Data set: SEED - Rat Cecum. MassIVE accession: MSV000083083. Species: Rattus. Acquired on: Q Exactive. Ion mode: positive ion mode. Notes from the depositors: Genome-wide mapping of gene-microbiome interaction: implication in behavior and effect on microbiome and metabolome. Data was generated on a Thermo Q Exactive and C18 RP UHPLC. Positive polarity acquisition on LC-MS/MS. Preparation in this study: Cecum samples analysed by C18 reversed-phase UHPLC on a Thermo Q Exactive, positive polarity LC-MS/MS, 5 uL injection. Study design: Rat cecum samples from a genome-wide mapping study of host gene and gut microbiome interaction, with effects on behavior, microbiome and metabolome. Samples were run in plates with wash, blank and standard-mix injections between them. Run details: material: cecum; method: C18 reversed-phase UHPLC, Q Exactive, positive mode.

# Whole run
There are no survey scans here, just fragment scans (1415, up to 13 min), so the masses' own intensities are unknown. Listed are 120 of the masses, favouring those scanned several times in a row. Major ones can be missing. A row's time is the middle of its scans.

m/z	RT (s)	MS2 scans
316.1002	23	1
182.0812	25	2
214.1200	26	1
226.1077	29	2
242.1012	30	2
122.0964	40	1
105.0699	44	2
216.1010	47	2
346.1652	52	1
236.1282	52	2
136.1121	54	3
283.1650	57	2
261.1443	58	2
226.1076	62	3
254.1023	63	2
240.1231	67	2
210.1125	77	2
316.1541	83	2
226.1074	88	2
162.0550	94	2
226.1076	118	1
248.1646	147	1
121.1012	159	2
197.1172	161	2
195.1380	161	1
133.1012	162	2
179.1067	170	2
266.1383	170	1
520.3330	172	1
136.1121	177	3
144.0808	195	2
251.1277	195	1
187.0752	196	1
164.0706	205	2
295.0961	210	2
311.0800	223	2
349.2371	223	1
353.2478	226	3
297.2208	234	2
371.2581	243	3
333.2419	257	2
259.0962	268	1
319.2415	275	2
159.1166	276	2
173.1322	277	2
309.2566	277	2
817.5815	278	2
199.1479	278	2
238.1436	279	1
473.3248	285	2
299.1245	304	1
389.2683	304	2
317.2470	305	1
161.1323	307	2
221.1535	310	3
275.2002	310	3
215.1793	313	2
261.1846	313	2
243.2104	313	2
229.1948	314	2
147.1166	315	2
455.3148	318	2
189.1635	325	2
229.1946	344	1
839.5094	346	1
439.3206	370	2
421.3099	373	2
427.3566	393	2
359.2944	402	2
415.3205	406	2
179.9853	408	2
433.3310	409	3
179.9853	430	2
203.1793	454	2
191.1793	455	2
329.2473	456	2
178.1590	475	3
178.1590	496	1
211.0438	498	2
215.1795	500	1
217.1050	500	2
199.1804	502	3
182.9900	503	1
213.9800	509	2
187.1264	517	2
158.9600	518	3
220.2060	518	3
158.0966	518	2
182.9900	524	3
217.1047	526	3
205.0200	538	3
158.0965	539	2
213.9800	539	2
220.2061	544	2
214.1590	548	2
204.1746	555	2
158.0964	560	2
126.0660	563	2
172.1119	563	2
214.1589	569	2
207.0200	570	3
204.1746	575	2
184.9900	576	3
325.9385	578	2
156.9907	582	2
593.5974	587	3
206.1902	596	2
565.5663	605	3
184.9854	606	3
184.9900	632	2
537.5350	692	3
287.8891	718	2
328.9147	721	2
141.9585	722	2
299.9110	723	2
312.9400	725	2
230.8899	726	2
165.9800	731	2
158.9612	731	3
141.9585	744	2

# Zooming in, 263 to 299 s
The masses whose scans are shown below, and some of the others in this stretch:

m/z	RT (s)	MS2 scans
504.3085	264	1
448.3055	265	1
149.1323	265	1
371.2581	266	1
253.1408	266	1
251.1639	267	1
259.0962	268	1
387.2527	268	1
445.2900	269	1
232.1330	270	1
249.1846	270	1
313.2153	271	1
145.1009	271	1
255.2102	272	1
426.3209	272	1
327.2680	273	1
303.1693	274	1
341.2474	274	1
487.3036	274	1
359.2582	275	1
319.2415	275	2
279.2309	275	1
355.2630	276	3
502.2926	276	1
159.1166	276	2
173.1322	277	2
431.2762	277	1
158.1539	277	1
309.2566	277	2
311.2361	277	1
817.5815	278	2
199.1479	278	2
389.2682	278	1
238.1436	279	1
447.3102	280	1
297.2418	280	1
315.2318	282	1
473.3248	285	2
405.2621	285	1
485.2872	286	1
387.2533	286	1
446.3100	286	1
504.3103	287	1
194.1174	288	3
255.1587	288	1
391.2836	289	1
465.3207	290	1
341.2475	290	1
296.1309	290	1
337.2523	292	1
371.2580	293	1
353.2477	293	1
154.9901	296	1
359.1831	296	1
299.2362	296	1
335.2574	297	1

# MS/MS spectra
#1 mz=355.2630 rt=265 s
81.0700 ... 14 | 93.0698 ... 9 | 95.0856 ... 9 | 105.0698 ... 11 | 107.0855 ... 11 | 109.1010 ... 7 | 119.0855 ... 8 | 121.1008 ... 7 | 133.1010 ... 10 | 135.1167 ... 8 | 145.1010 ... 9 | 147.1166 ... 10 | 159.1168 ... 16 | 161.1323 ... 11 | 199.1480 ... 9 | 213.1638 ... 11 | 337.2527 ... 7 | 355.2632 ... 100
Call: Ion formula C24H35O2+; adduct and structure open. Confidence 1.00. Class: Steroids and steroid derivatives.
Peak assignments: 81.0700 = C6H9+ | 93.0698 = C7H9+ | 95.0856 = C7H11+ | 105.0698 = C8H9+ | 107.0855 = C8H11+ | 109.1010 = C8H13+ | 119.0855 = C9H11+ | 121.1008 = C9H13+ | 133.1010 = C10H13+ | 135.1167 = C10H15+ | 145.1010 = C11H13+ | 147.1166 = C11H15+ | 159.1168 = C12H15+ | 161.1323 = C12H17+ | 199.1480 = C15H19+ | 213.1638 = C16H21+ | 337.2527 = C24H33O+ (H2O lost) | 355.2632 = precursor

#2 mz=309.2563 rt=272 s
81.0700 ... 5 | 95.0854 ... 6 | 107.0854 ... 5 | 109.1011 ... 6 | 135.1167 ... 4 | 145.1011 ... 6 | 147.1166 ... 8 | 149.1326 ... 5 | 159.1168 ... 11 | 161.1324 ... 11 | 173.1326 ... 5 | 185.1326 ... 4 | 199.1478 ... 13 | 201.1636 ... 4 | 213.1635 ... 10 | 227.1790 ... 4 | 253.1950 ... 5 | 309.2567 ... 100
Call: Ion formula probably C23H33+. Another ion of the same compound would help confirm this. Confidence 0.80.
Peak assignments: 81.0700 = C6H9+ | 95.0854 = C7H11+ | 107.0854 = C8H11+ | 109.1011 = C8H13+ | 135.1167 = C10H15+ | 145.1011 = C11H13+ | 147.1166 = C11H15+ | 149.1326 = C11H17+ | 159.1168 = C12H15+ | 161.1324 = C12H17+ | 173.1326 = C13H17+ | 185.1326 = C14H17+ | 199.1478 = C15H19+ | 201.1636 = C15H21+ | 213.1635 = C16H21+ (C7H12 lost) | 227.1790 = C17H23+ (C6H10 lost) | 253.1950 = C19H25+ (C4H8 lost) | 309.2567 = precursor

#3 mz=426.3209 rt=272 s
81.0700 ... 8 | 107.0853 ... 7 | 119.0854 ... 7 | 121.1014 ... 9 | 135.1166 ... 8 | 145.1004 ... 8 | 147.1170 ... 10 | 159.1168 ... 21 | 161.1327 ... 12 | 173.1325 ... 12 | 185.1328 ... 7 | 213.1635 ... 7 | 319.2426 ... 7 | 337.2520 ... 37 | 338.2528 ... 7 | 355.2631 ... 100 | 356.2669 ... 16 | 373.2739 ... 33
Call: [M+NH4]+ of C24H40O5. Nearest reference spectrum cholic acid, C12(C)CCC(O)CC1CC(O)C1C2CC(O)C2(C)C(C(C)CCC(=O)O)CCC12; the fit is partial, so an isomer is as likely. (Lipids and lipid-like molecules > Steroids and steroid derivatives).
Peak assignments: 81.0700 = C6H9+ | 107.0853 = C8H11+ | 119.0854 = C9H11+ | 121.1014 = C9H13+ | 135.1166 = C10H15+ | 145.1004 = C11H13+ | 147.1170 = C11H15+ | 159.1168 = C12H15+ | 161.1327 = C12H17+ | 173.1325 = C13H17+ | 185.1328 = C14H17+ | 213.1635 = C16H21+ | 337.2520 = C24H33O+ | 355.2631 = C24H35O2+ | 373.2739 = C24H37O3+ (2 H2O + NH3 lost)

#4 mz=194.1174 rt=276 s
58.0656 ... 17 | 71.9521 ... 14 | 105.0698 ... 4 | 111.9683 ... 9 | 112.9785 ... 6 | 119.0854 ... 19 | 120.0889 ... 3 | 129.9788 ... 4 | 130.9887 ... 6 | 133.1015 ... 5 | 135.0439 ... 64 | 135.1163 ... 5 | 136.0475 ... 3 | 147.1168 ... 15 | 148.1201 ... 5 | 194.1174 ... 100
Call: Ion C11H16NO2+, likely [M+H]+ of C11H15NO2; structure open. Confidence 0.90.
Peak assignments: 58.0656 = C3H8N+ | 105.0698 = C8H9+ (C3H7NO2 lost) | 119.0854 = C9H11+ (C2H5NO2 lost) | 133.1015 = C10H13+ (CH3NO2 lost) | 135.0439 = C8H7O2+ (C3H9N lost) | 135.1163 = C10H15+ (CHNO2 lost) | 194.1174 = precursor
Ranked candidates for C11H15NO2 [M+H]+: 11% CNC(C)Cc1cccc(C(=O)O)c1 (in silico) | 9% 4-[2-(methylamino)propyl]benzoic acid, CNC(C)Cc1ccc(C(=O)O)cc1 | 4% Butyl 4-aminobenzoate, CCCCOC(=O)c1ccc(N)cc1 | 76% something else

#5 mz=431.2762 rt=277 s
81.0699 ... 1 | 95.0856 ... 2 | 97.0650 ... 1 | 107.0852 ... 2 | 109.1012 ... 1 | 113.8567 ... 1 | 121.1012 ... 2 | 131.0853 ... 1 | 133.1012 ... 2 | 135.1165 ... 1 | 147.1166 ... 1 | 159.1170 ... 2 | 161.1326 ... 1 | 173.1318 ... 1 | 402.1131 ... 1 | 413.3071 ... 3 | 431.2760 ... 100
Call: Appears at about the same time as scan 3, and together they fit one molecule, C24H40O5, as [M+NH4]+ there and [M+Na]+ here. So this ion is probably C24H40NaO5+.
Peak assignments: 81.0699 = C6H9+ | 95.0856 = C7H11+ | 97.0650 = C6H9O+ | 107.0852 = C8H11+ | 109.1012 = C8H13+ | 121.1012 = C9H13+ | 131.0853 = C10H11+ | 133.1012 = C10H13+ | 135.1165 = C10H15+ | 147.1166 = C11H15+ | 159.1170 = C12H15+ | 161.1326 = C12H17+ | 173.1318 = C13H17+ | 431.2760 = precursor
Ranked candidates for C24H40O5 [M+Na]+: 18% cholic acid, CC(CCC(=O)O)C1CCC2C3C(O)CC4CC(O)CCC4(C)C3CC(O)C12C | 4% CC(C(=O)OCCO)C1CCC2C3C(O)CC4CC(O)CCC4(C)C3CCC12C | 3% 3alpha,11beta,12beta-Trihydroxy-5beta-cholan-24-oic Acid, CC(CCC(=O)O)C1CCC2C3CCC4CC(O)CCC4(C)C3C(O)C(O)C12C | 3% 6a,12a-Dihydroxylithocholic acid, CC(CCC(=O)O)C1CCC2C3CC(O)C4CC(O)CCC4(C)C3CC(O)C12C | 3% 1,3,12-Trihydroxycholan-24-oic acid, CC(CCC(=O)O)C1CCC2C3CCC4CC(O)CC(O)C4(C)C3CC(O)C12C | 69% something else

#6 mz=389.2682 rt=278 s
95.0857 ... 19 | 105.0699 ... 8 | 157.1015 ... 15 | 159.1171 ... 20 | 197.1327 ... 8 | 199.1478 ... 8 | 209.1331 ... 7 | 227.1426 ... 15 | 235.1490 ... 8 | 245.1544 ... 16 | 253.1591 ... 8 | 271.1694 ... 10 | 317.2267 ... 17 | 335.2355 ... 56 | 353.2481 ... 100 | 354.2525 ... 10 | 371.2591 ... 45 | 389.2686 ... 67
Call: Ion formula C24H37O4+; adduct and structure open. Confidence 1.00. Class: Steroids and steroid derivatives.
Peak assignments: 95.0857 = C7H11+ | 105.0699 = C8H9+ | 157.1015 = C12H13+ | 159.1171 = C12H15+ | 197.1327 = C15H17+ | 199.1478 = C15H19+ | 209.1331 = C16H17+ | 227.1426 = C16H19O+ | 245.1544 = C16H21O2+ | 271.1694 = C18H23O2+ | 317.2267 = C24H29+ | 335.2355 = C24H31O+ (3 H2O lost) | 353.2481 = C24H33O2+ (2 H2O lost) | 371.2591 = C24H35O3+ (H2O lost) | 389.2686 = precursor

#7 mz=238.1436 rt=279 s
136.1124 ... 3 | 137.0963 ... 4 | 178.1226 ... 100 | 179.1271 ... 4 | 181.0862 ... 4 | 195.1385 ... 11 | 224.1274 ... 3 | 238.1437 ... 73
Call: Ion formula probably C13H20NO3+. Confidence 0.63.
Peak assignments: 178.1226 = C11H16NO+ (C2H4O2 lost) | 195.1385 = C12H19O2+ (HNCO lost) | 238.1437 = precursor

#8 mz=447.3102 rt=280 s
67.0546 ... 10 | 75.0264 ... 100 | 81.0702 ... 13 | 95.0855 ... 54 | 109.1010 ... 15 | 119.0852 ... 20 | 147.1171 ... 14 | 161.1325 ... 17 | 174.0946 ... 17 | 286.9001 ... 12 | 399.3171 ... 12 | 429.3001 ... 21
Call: Ion formula probably C27H43O5+. Confidence 0.70.
Peak assignments: 67.0546 = C5H7+ | 81.0702 = C6H9+ | 95.0855 = C7H11+ | 109.1010 = C8H13+ | 119.0852 = C9H11+ | 147.1171 = C11H15+ | 161.1325 = C12H17+ | 429.3001 = C27H41O4+ (H2O lost)

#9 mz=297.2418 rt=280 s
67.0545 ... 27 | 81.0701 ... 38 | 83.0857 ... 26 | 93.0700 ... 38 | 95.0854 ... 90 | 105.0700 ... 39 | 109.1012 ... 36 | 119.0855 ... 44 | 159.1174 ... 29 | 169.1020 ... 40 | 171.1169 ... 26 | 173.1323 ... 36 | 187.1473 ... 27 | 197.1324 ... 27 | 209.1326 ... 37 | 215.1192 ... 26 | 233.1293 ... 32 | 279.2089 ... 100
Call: Ion formula C18H33O3+; adduct and structure open.

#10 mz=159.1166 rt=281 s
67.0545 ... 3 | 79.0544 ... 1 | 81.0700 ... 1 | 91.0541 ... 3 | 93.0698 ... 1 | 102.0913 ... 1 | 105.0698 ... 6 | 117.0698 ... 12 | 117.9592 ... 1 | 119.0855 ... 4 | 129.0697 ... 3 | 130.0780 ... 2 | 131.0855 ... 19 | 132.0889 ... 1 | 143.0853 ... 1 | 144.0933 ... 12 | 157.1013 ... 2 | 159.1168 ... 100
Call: Ion formula C12H15+; adduct and structure open. Confidence 1.00.
Peak assignments: 67.0545 = C5H7+ (C7H8 lost) | 79.0544 = C6H7+ (C6H8 lost) | 81.0700 = C6H9+ (C6H6 lost) | 91.0541 = C7H7+ (C5H8 lost) | 93.0698 = C7H9+ (C5H6 lost) | 105.0698 = C8H9+ (C4H6 lost) | 117.0698 = C9H9+ (C3H6 lost) | 119.0855 = C9H11+ (C3H4 lost) | 129.0697 = C10H9+ (C2H6 lost) | 130.0780 = C10H10+• | 131.0855 = C10H11+ (C2H4 lost) | 143.0853 = C11H11+ (CH4 lost) | 144.0933 = C11H12+• | 159.1168 = precursor

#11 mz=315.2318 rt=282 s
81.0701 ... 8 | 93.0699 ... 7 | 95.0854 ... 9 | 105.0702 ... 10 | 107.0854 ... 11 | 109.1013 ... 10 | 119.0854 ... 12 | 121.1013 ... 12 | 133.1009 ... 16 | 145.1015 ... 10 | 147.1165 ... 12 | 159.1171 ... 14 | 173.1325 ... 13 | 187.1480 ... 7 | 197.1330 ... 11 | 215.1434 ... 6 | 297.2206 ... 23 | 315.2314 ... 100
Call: Ion formula C21H31O2+; adduct and structure open. Confidence 1.00.
Peak assignments: 81.0701 = C6H9+ | 93.0699 = C7H9+ | 95.0854 = C7H11+ | 105.0702 = C8H9+ | 107.0854 = C8H11+ | 109.1013 = C8H13+ | 119.0854 = C9H11+ | 121.1013 = C9H13+ | 133.1009 = C10H13+ | 145.1015 = C11H13+ | 147.1165 = C11H15+ | 159.1171 = C12H15+ | 173.1325 = C13H17+ | 187.1480 = C14H19+ | 197.1330 = C15H17+ | 215.1434 = C15H19O+ | 297.2206 = C21H29O+ (H2O lost) | 315.2314 = precursor

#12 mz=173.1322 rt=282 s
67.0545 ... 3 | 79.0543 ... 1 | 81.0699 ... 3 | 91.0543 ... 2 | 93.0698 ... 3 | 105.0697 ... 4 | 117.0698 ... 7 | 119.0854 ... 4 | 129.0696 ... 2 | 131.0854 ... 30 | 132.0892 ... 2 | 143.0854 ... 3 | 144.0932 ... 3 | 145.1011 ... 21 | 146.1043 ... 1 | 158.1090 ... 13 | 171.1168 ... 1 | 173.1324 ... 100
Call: Ion formula C13H17+; adduct and structure open. Confidence 1.00.
Peak assignments: 67.0545 = C5H7+ | 79.0543 = C6H7+ (C7H10 lost) | 81.0699 = C6H9+ (C7H8 lost) | 91.0543 = C7H7+ (C6H10 lost) | 93.0698 = C7H9+ (C6H8 lost) | 105.0697 = C8H9+ (C5H8 lost) | 117.0698 = C9H9+ (C4H8 lost) | 119.0854 = C9H11+ (C4H6 lost) | 129.0696 = C10H9+ (C3H8 lost) | 131.0854 = C10H11+ (C3H6 lost) | 143.0854 = C11H11+ (C2H6 lost) | 145.1011 = C11H13+ (C2H4 lost) | 158.1090 = C12H14+• | 173.1324 = precursor

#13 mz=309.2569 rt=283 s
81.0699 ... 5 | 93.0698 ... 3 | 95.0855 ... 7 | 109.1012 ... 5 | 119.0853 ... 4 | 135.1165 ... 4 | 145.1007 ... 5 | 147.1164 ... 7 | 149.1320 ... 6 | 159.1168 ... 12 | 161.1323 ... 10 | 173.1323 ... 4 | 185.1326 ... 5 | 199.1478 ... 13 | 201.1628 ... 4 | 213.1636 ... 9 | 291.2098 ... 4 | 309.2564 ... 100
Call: Ion formula C23H33+; adduct and structure open. Another ion of the same compound would help confirm this. Confidence 0.94.
Peak assignments: 81.0699 = C6H9+ | 93.0698 = C7H9+ | 95.0855 = C7H11+ | 109.1012 = C8H13+ | 119.0853 = C9H11+ | 135.1165 = C10H15+ | 145.1007 = C11H13+ | 147.1164 = C11H15+ | 149.1320 = C11H17+ | 159.1168 = C12H15+ | 161.1323 = C12H17+ | 173.1323 = C13H17+ | 185.1326 = C14H17+ | 199.1478 = C15H19+ | 201.1628 = C15H21+ | 213.1636 = C16H21+ (C7H12 lost) | 309.2564 = precursor

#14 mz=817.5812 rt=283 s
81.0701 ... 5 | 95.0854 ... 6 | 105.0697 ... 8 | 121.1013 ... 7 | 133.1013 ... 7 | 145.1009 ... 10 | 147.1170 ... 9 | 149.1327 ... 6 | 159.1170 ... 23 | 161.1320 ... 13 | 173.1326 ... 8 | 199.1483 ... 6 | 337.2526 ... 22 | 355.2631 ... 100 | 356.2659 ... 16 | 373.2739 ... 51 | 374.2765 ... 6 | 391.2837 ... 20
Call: Ion formula C48H81O10+; adduct and structure open. Confidence 1.00. Class: Steroids and steroid derivatives.
Peak assignments: 81.0701 = C6H9+ | 95.0854 = C7H11+ | 105.0697 = C8H9+ | 121.1013 = C9H13+ | 133.1013 = C10H13+ | 145.1009 = C11H13+ | 147.1170 = C11H15+ | 149.1327 = C11H17+ | 159.1170 = C12H15+ | 161.1320 = C12H17+ | 173.1326 = C13H17+ | 199.1483 = C15H19+ | 337.2526 = C24H33O+ | 355.2631 = C24H35O2+ | 373.2739 = C24H37O3+ | 391.2837 = C24H39O4+

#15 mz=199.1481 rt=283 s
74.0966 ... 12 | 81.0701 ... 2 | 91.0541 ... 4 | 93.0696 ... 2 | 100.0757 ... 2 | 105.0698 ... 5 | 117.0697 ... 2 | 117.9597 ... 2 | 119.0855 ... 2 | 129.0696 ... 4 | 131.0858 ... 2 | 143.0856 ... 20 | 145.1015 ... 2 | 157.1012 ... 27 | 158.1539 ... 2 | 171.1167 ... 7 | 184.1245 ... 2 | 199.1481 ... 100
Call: Ion formula C15H19+; adduct and structure open. Confidence 1.00.
Peak assignments: 81.0701 = C6H9+ | 91.0541 = C7H7+ | 93.0696 = C7H9+ | 105.0698 = C8H9+ (C7H10 lost) | 117.0697 = C9H9+ (C6H10 lost) | 119.0855 = C9H11+ (C6H8 lost) | 129.0696 = C10H9+ (C5H10 lost) | 131.0858 = C10H11+ (C5H8 lost) | 143.0856 = C11H11+ (C4H8 lost) | 145.1015 = C11H13+ (C4H6 lost) | 157.1012 = C12H13+ (C3H6 lost) | 171.1167 = C13H15+ (C2H4 lost) | 199.1481 = precursor

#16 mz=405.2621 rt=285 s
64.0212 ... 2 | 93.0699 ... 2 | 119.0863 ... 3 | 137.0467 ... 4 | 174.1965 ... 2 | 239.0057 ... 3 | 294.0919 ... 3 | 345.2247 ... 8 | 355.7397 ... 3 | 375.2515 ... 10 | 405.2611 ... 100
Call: Ion formula probably C24H37O5+. A better scan would help confirm this.

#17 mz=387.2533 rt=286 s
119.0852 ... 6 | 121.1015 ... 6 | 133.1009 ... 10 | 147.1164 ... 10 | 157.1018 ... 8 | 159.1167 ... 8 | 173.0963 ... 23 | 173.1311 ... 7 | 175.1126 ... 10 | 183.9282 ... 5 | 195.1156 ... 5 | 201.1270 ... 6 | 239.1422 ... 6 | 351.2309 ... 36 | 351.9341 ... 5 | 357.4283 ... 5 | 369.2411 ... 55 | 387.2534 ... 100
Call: Ion formula C24H35O4+; adduct and structure open. Confidence 0.98.
Peak assignments: 119.0852 = C9H11+ | 121.1015 = C9H13+ | 133.1009 = C10H13+ | 147.1164 = C11H15+ | 157.1018 = C12H13+ | 159.1167 = C12H15+ | 173.0963 = C12H13O+ | 175.1126 = C12H15O+ | 201.1270 = C14H17O+ | 239.1422 = C17H19O+ | 351.2309 = C24H31O2+ (2 H2O lost) | 369.2411 = C24H33O3+ (H2O lost) | 387.2534 = precursor

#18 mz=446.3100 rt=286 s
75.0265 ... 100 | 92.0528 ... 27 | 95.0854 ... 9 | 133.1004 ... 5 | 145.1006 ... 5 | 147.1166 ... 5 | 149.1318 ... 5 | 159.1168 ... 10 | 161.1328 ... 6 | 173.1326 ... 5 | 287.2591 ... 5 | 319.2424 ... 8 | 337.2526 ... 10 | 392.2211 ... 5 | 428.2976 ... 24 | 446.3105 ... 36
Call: Ion formula probably C27H44NO2S+. Confidence 0.72.
Peak assignments: 75.0265 = C3H7S+ | 92.0528 = C3H10NS+ | 95.0854 = C7H11+ | 133.1004 = C10H13+ | 145.1006 = C11H13+ | 147.1166 = C11H15+ | 149.1318 = C11H17+ | 159.1168 = C12H15+ | 161.1328 = C12H17+ | 173.1326 = C13H17+ | 319.2424 = C24H31+ | 337.2526 = C24H33O+ | 428.2976 = C27H42NOS+ (H2O lost) | 446.3105 = precursor
Ranked candidates: 17% CSCCNC(=O)CCC(C)C1CCC2C3C(O)C(O)C4CC(O)CCC4(C)C3CCC12C as [M+H-2H2O]+ | 6% CSCCNC(=O)CCC(C)C1CCC2C3C(O)CC4CC(=O)CCC4(C)C3CCC12C as [M+H-H2O]+ (in silico) | 77% something else

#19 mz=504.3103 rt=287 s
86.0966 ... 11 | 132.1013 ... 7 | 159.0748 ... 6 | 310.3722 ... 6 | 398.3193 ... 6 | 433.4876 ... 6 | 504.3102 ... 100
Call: Ion formula probably C27H47NNaO4S+. A better scan would help confirm this. Confidence 0.64.
Peak assignments: 86.0966 = C5H12N+ | 132.1013 = C6H14NO2+ | 504.3102 = precursor

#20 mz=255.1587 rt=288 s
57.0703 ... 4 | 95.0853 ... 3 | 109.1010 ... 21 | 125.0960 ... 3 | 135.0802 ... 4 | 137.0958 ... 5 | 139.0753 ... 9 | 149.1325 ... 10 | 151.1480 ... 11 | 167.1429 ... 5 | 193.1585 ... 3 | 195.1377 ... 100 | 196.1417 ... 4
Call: Ion C14H23O4+, likely [M+H]+ of C14H22O4; structure open. Confidence 0.90.
Peak assignments: 109.1010 = C8H13+ | 135.0802 = C9H11O+ | 137.0958 = C9H13O+ | 139.0753 = C8H11O2+ | 149.1325 = C11H17+ | 151.1480 = C11H19+ | 167.1429 = C11H19O+ (C3H4O3 lost) | 195.1377 = C12H19O2+ (C2H4O2 lost)

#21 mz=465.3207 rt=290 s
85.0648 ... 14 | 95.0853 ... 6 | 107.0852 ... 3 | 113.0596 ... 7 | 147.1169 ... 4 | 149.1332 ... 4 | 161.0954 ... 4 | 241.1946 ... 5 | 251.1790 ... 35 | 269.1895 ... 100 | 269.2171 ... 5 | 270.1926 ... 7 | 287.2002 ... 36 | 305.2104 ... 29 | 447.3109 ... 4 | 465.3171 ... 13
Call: Ion C27H45O6+, likely [M+H]+ of C27H44O6; structure open. Confidence 0.95. Class: Steroids and steroid derivatives.
Peak assignments: 85.0648 = C5H9O+ | 95.0853 = C7H11+ | 113.0596 = C6H9O2+ | 161.0954 = C11H13O+ | 241.1946 = C18H25+ | 251.1790 = C19H23+ | 287.2002 = C19H27O2+ | 305.2104 = C19H29O3+ | 465.3171 = precursor
Ranked candidates for C27H44O6 [M+H]+: 30% atroviolacegenin, CC1C2C(CC3C4CC(O)C5CC(O)C(O)CC5(C)C4CCC32C)OC12CCC(CO)CO2 | 70% something else

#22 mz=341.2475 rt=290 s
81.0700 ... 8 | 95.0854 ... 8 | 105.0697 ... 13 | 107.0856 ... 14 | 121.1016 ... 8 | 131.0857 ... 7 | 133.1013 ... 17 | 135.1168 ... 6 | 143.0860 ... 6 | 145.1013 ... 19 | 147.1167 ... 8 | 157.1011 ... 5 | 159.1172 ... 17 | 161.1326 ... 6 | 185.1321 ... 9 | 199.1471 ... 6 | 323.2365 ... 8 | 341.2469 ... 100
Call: Ion C23H33O2+, likely [M+H-2H2O]+ of C23H36O4; structure open. Confidence 0.79. Class: Steroids and steroid derivatives.
Peak assignments: 81.0700 = C6H9+ | 95.0854 = C7H11+ | 105.0697 = C8H9+ | 107.0856 = C8H11+ | 121.1016 = C9H13+ | 131.0857 = C10H11+ | 133.1013 = C10H13+ | 135.1168 = C10H15+ | 143.0860 = C11H11+ | 145.1013 = C11H13+ | 147.1167 = C11H15+ | 157.1011 = C12H13+ | 159.1172 = C12H15+ | 161.1326 = C12H17+ | 185.1321 = C14H17+ | 199.1471 = C15H19+ | 323.2365 = C23H31O+ (H2O lost) | 341.2469 = precursor
Ranked candidates for C23H36O4 [M+H-2H2O]+: 8% CC(CC(=O)O)C1CCC2C3C=CC4CC(O)CCC4(C)C3CC(O)C12C | 3% CC(CC(=O)O)C1C=CC2C3C(O)CC4CC(O)CCC4(C)C3CCC12C (in silico) | 89% something else

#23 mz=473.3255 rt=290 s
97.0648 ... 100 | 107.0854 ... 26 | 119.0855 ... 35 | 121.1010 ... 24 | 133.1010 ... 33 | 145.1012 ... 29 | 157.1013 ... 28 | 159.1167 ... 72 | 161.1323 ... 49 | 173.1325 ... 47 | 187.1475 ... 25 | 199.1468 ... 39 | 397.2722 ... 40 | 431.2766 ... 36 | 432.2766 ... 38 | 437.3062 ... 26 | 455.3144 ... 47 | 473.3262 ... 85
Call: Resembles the [M+H-H2O]+ spectrum of Asiatic Acid (CC1CCC2(C(=O)O)CCC3(C)C(=CCC4C5(C)CC(O)C(O)C(C)(CO)C5CCC43C)C2C1C, m/z 471.3469); the precursor differs by +O -CH2. Ion formula C29H45O5+. The formula is firmer than the structure.
Peak assignments: 97.0648 = C6H9O+ | 107.0854 = C8H11+ | 119.0855 = C9H11+ | 121.1010 = C9H13+ | 133.1010 = C10H13+ | 145.1012 = C11H13+ | 157.1013 = C12H13+ | 159.1167 = C12H15+ | 161.1323 = C12H17+ | 173.1325 = C13H17+ | 187.1475 = C14H19+ | 437.3062 = C29H41O3+ (2 H2O lost) | 455.3144 = C29H43O4+ (H2O lost) | 473.3262 = precursor

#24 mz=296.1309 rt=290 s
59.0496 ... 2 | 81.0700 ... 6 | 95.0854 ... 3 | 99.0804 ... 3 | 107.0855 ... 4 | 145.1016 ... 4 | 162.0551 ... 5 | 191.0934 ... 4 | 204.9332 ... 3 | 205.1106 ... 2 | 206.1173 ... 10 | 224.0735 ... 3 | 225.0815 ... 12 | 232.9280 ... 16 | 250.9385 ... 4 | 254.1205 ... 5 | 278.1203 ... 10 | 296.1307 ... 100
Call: Mass differences fit H2O to 278.1203, C2H2O to 254.1205. Low-mass fragments fit 145.1016 C11H13+, 107.0855 C8H11+, 99.0804 C6H11O+, 95.0854 C7H11+, 81.0700 C6H9+, 59.0496 C3H7O+. Formula: undetermined. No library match.

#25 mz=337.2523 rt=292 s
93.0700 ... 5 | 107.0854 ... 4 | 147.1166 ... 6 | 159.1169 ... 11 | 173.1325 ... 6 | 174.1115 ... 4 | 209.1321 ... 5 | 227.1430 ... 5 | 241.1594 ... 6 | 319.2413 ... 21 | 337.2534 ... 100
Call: Ion formula C24H33O+; adduct and structure open. Confidence 0.99. Class: Steroids and steroid derivatives. Possibly formed in the source.
Peak assignments: 93.0700 = C7H9+ | 107.0854 = C8H11+ | 147.1166 = C11H15+ | 159.1169 = C12H15+ | 173.1325 = C13H17+ | 209.1321 = C16H17+ | 227.1430 = C16H19O+ | 241.1594 = C17H21O+ (C7H12 lost) | 319.2413 = C24H31+ (H2O lost) | 337.2534 = precursor

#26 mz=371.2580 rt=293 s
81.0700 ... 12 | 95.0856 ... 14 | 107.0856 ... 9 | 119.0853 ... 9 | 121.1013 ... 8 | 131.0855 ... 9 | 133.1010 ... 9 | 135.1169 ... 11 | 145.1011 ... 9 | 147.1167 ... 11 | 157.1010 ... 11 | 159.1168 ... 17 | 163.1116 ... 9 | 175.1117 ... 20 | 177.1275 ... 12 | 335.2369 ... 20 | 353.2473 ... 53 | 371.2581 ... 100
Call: Ion formula C24H35O3+; adduct and structure open. Confidence 1.00. Class: Steroids and steroid derivatives.
Peak assignments: 81.0700 = C6H9+ | 95.0856 = C7H11+ | 107.0856 = C8H11+ | 119.0853 = C9H11+ | 121.1013 = C9H13+ | 131.0855 = C10H11+ | 133.1010 = C10H13+ | 135.1169 = C10H15+ | 145.1011 = C11H13+ | 147.1167 = C11H15+ | 157.1010 = C12H13+ | 159.1168 = C12H15+ | 163.1116 = C11H15O+ | 175.1117 = C12H15O+ | 177.1275 = C12H17O+ | 335.2369 = C24H31O+ (2 H2O lost) | 353.2473 = C24H33O2+ (H2O lost) | 371.2581 = precursor

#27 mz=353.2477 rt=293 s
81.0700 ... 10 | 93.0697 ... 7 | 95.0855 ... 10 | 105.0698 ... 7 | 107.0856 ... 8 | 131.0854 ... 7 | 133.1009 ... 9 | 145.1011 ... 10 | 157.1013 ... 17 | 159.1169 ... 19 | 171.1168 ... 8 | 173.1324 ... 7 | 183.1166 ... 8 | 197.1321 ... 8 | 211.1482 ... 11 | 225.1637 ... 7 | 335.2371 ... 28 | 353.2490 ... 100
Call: Ion formula C24H33O2+; adduct and structure open. Confidence 0.99.
Peak assignments: 81.0700 = C6H9+ | 93.0697 = C7H9+ | 95.0855 = C7H11+ | 105.0698 = C8H9+ | 107.0856 = C8H11+ | 131.0854 = C10H11+ | 133.1009 = C10H13+ | 145.1011 = C11H13+ | 157.1013 = C12H13+ | 159.1169 = C12H15+ | 171.1168 = C13H15+ | 173.1324 = C13H17+ | 183.1166 = C14H15+ | 197.1321 = C15H17+ | 211.1482 = C16H19+ | 225.1637 = C17H21+ | 335.2371 = C24H31O+ (H2O lost) | 353.2490 = precursor

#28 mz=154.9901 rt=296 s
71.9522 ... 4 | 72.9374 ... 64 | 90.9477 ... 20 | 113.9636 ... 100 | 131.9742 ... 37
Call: Likely inorganic or metal-containing ion. Confidence 0.80.

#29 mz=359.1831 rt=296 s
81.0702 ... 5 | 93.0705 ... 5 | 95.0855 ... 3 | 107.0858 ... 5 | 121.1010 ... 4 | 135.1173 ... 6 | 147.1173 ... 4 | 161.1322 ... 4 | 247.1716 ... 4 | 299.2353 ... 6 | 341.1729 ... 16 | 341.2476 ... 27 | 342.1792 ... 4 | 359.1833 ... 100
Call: Ion C19H28NaO5+, likely [M+Na]+ of C19H28O5; structure open. Confidence 0.90.
Peak assignments: 81.0702 = C6H9+ | 93.0705 = C7H9+ | 95.0855 = C7H11+ | 107.0858 = C8H11+ | 121.1010 = C9H13+ | 135.1173 = C10H15+ | 147.1173 = C11H15+ | 161.1322 = C12H17+ | 341.1729 = C19H26NaO4+ (H2O lost) | 359.1833 = precursor

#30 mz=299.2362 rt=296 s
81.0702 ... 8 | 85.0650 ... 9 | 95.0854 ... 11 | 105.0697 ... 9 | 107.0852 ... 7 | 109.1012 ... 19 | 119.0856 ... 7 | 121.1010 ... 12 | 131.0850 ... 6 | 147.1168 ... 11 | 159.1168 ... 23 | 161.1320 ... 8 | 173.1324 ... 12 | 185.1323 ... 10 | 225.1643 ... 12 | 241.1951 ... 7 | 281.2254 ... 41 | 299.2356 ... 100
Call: Ion formula C21H31O+; adduct and structure open. Confidence 1.00. Class: Steroids and steroid derivatives.
Peak assignments: 81.0702 = C6H9+ | 85.0650 = C5H9O+ | 95.0854 = C7H11+ | 105.0697 = C8H9+ | 107.0852 = C8H11+ | 109.1012 = C8H13+ | 119.0856 = C9H11+ | 121.1010 = C9H13+ | 131.0850 = C10H11+ | 147.1168 = C11H15+ | 159.1168 = C12H15+ | 161.1320 = C12H17+ | 173.1324 = C13H17+ | 185.1323 = C14H17+ | 225.1643 = C17H21+ (C4H10O lost) | 241.1951 = C18H25+ (C3H6O lost) | 281.2254 = C21H29+ (H2O lost) | 299.2356 = precursor

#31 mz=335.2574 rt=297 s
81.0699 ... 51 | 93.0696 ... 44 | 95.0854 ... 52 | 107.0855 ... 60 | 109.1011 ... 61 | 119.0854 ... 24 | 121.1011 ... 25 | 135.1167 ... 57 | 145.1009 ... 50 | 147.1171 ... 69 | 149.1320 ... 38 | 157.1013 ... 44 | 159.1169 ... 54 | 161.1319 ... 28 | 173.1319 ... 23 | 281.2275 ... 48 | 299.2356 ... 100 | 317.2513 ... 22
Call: Tentatively 11-Keto-pregnanediol, CC(O)C1CCC2C3CCC4CC(O)CCC4(C)C3C(=O)CC12C or a related isomer (C21H34O3, [M+H]+). Confidence 0.63. Class: Steroids and steroid derivatives.
Peak assignments: 81.0699 = C6H9+ | 93.0696 = C7H9+ | 95.0854 = C7H11+ | 107.0855 = C8H11+ | 109.1011 = C8H13+ | 119.0854 = C9H11+ | 121.1011 = C9H13+ | 135.1167 = C10H15+ | 145.1009 = C11H13+ | 147.1171 = C11H15+ | 149.1320 = C11H17+ | 157.1013 = C12H13+ | 159.1169 = C12H15+ | 161.1319 = C12H17+ | 173.1319 = C13H17+ | 281.2275 = C21H29+ (3 H2O lost) | 299.2356 = C21H31O+ (2 H2O lost)
Ranked candidates for C21H34O3 [M+H]+: 11% 11-Keto-pregnanediol, CC(O)C1CCC2C3CCC4CC(O)CCC4(C)C3C(=O)CC12C | 89% something else

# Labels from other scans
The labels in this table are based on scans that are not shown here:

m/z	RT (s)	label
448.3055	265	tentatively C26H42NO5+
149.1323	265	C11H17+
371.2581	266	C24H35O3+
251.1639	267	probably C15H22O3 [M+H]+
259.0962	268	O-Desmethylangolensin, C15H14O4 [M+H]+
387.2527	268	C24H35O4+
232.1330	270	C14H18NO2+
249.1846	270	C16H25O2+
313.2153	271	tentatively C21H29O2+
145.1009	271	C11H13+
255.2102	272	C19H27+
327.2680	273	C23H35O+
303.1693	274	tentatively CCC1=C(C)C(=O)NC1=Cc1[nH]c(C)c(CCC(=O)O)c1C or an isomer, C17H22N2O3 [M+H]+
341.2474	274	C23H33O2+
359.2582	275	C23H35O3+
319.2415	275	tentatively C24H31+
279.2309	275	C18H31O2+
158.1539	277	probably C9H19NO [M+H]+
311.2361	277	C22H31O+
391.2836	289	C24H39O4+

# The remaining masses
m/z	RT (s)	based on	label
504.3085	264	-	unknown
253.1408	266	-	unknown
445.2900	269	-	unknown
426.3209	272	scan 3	tentatively cholic acid or an isomer, C24H40O5 [M+NH4]+
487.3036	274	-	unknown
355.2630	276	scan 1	C24H35O2+
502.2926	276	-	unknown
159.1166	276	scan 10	C12H15+
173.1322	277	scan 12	C13H17+
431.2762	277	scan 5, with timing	probably [M+Na]+ of the molecule that gives 426.3209 (tentatively cholic acid or an isomer)
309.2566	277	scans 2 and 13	tentatively C23H33+
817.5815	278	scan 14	C48H81O10+
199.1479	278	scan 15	C15H19+
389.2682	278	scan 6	C24H37O4+
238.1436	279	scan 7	tentatively C13H20NO3+
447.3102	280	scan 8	tentatively C27H43O5+
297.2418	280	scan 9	probably C18H33O3+
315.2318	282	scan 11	C21H31O2+
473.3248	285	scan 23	C29H45O5+
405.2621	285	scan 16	tentatively C24H37O5+
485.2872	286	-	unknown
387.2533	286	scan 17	C24H35O4+
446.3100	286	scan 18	tentatively C27H44NO2S+
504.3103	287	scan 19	tentatively C27H47NNaO4S+
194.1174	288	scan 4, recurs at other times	probably C11H15NO2 [M+H]+ (perhaps background, or a peak's tail)
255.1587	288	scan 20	probably C14H22O4 [M+H]+
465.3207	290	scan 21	probably C27H44O6 [M+H]+
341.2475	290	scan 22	probably C23H36O4 [M+H-2H2O]+
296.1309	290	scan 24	unknown
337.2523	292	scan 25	C24H33O+
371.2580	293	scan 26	C24H35O3+
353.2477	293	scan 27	C24H33O2+
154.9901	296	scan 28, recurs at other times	probably an inorganic or metal-containing ion (perhaps background, or a peak's tail)
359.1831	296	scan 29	probably C19H28O5 [M+Na]+
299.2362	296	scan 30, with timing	probably [M+H-2H2O]+ of the molecule that gives 335.2574 (tentatively 11-Keto-pregnanediol or an isomer)
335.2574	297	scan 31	tentatively 11-Keto-pregnanediol or an isomer, C21H34O3 [M+H]+

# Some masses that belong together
- At 272 s, 2 masses probably come from one molecule, tentatively cholic acid or an isomer (C24H40O5): 426.3209 [M+NH4]+ and 431.2762 [M+Na]+.
- At 297 s, 2 masses probably come from one molecule, tentatively 11-Keto-pregnanediol or an isomer (C21H34O3): 335.2574 [M+H]+ and 299.2362 [M+H-2H2O]+.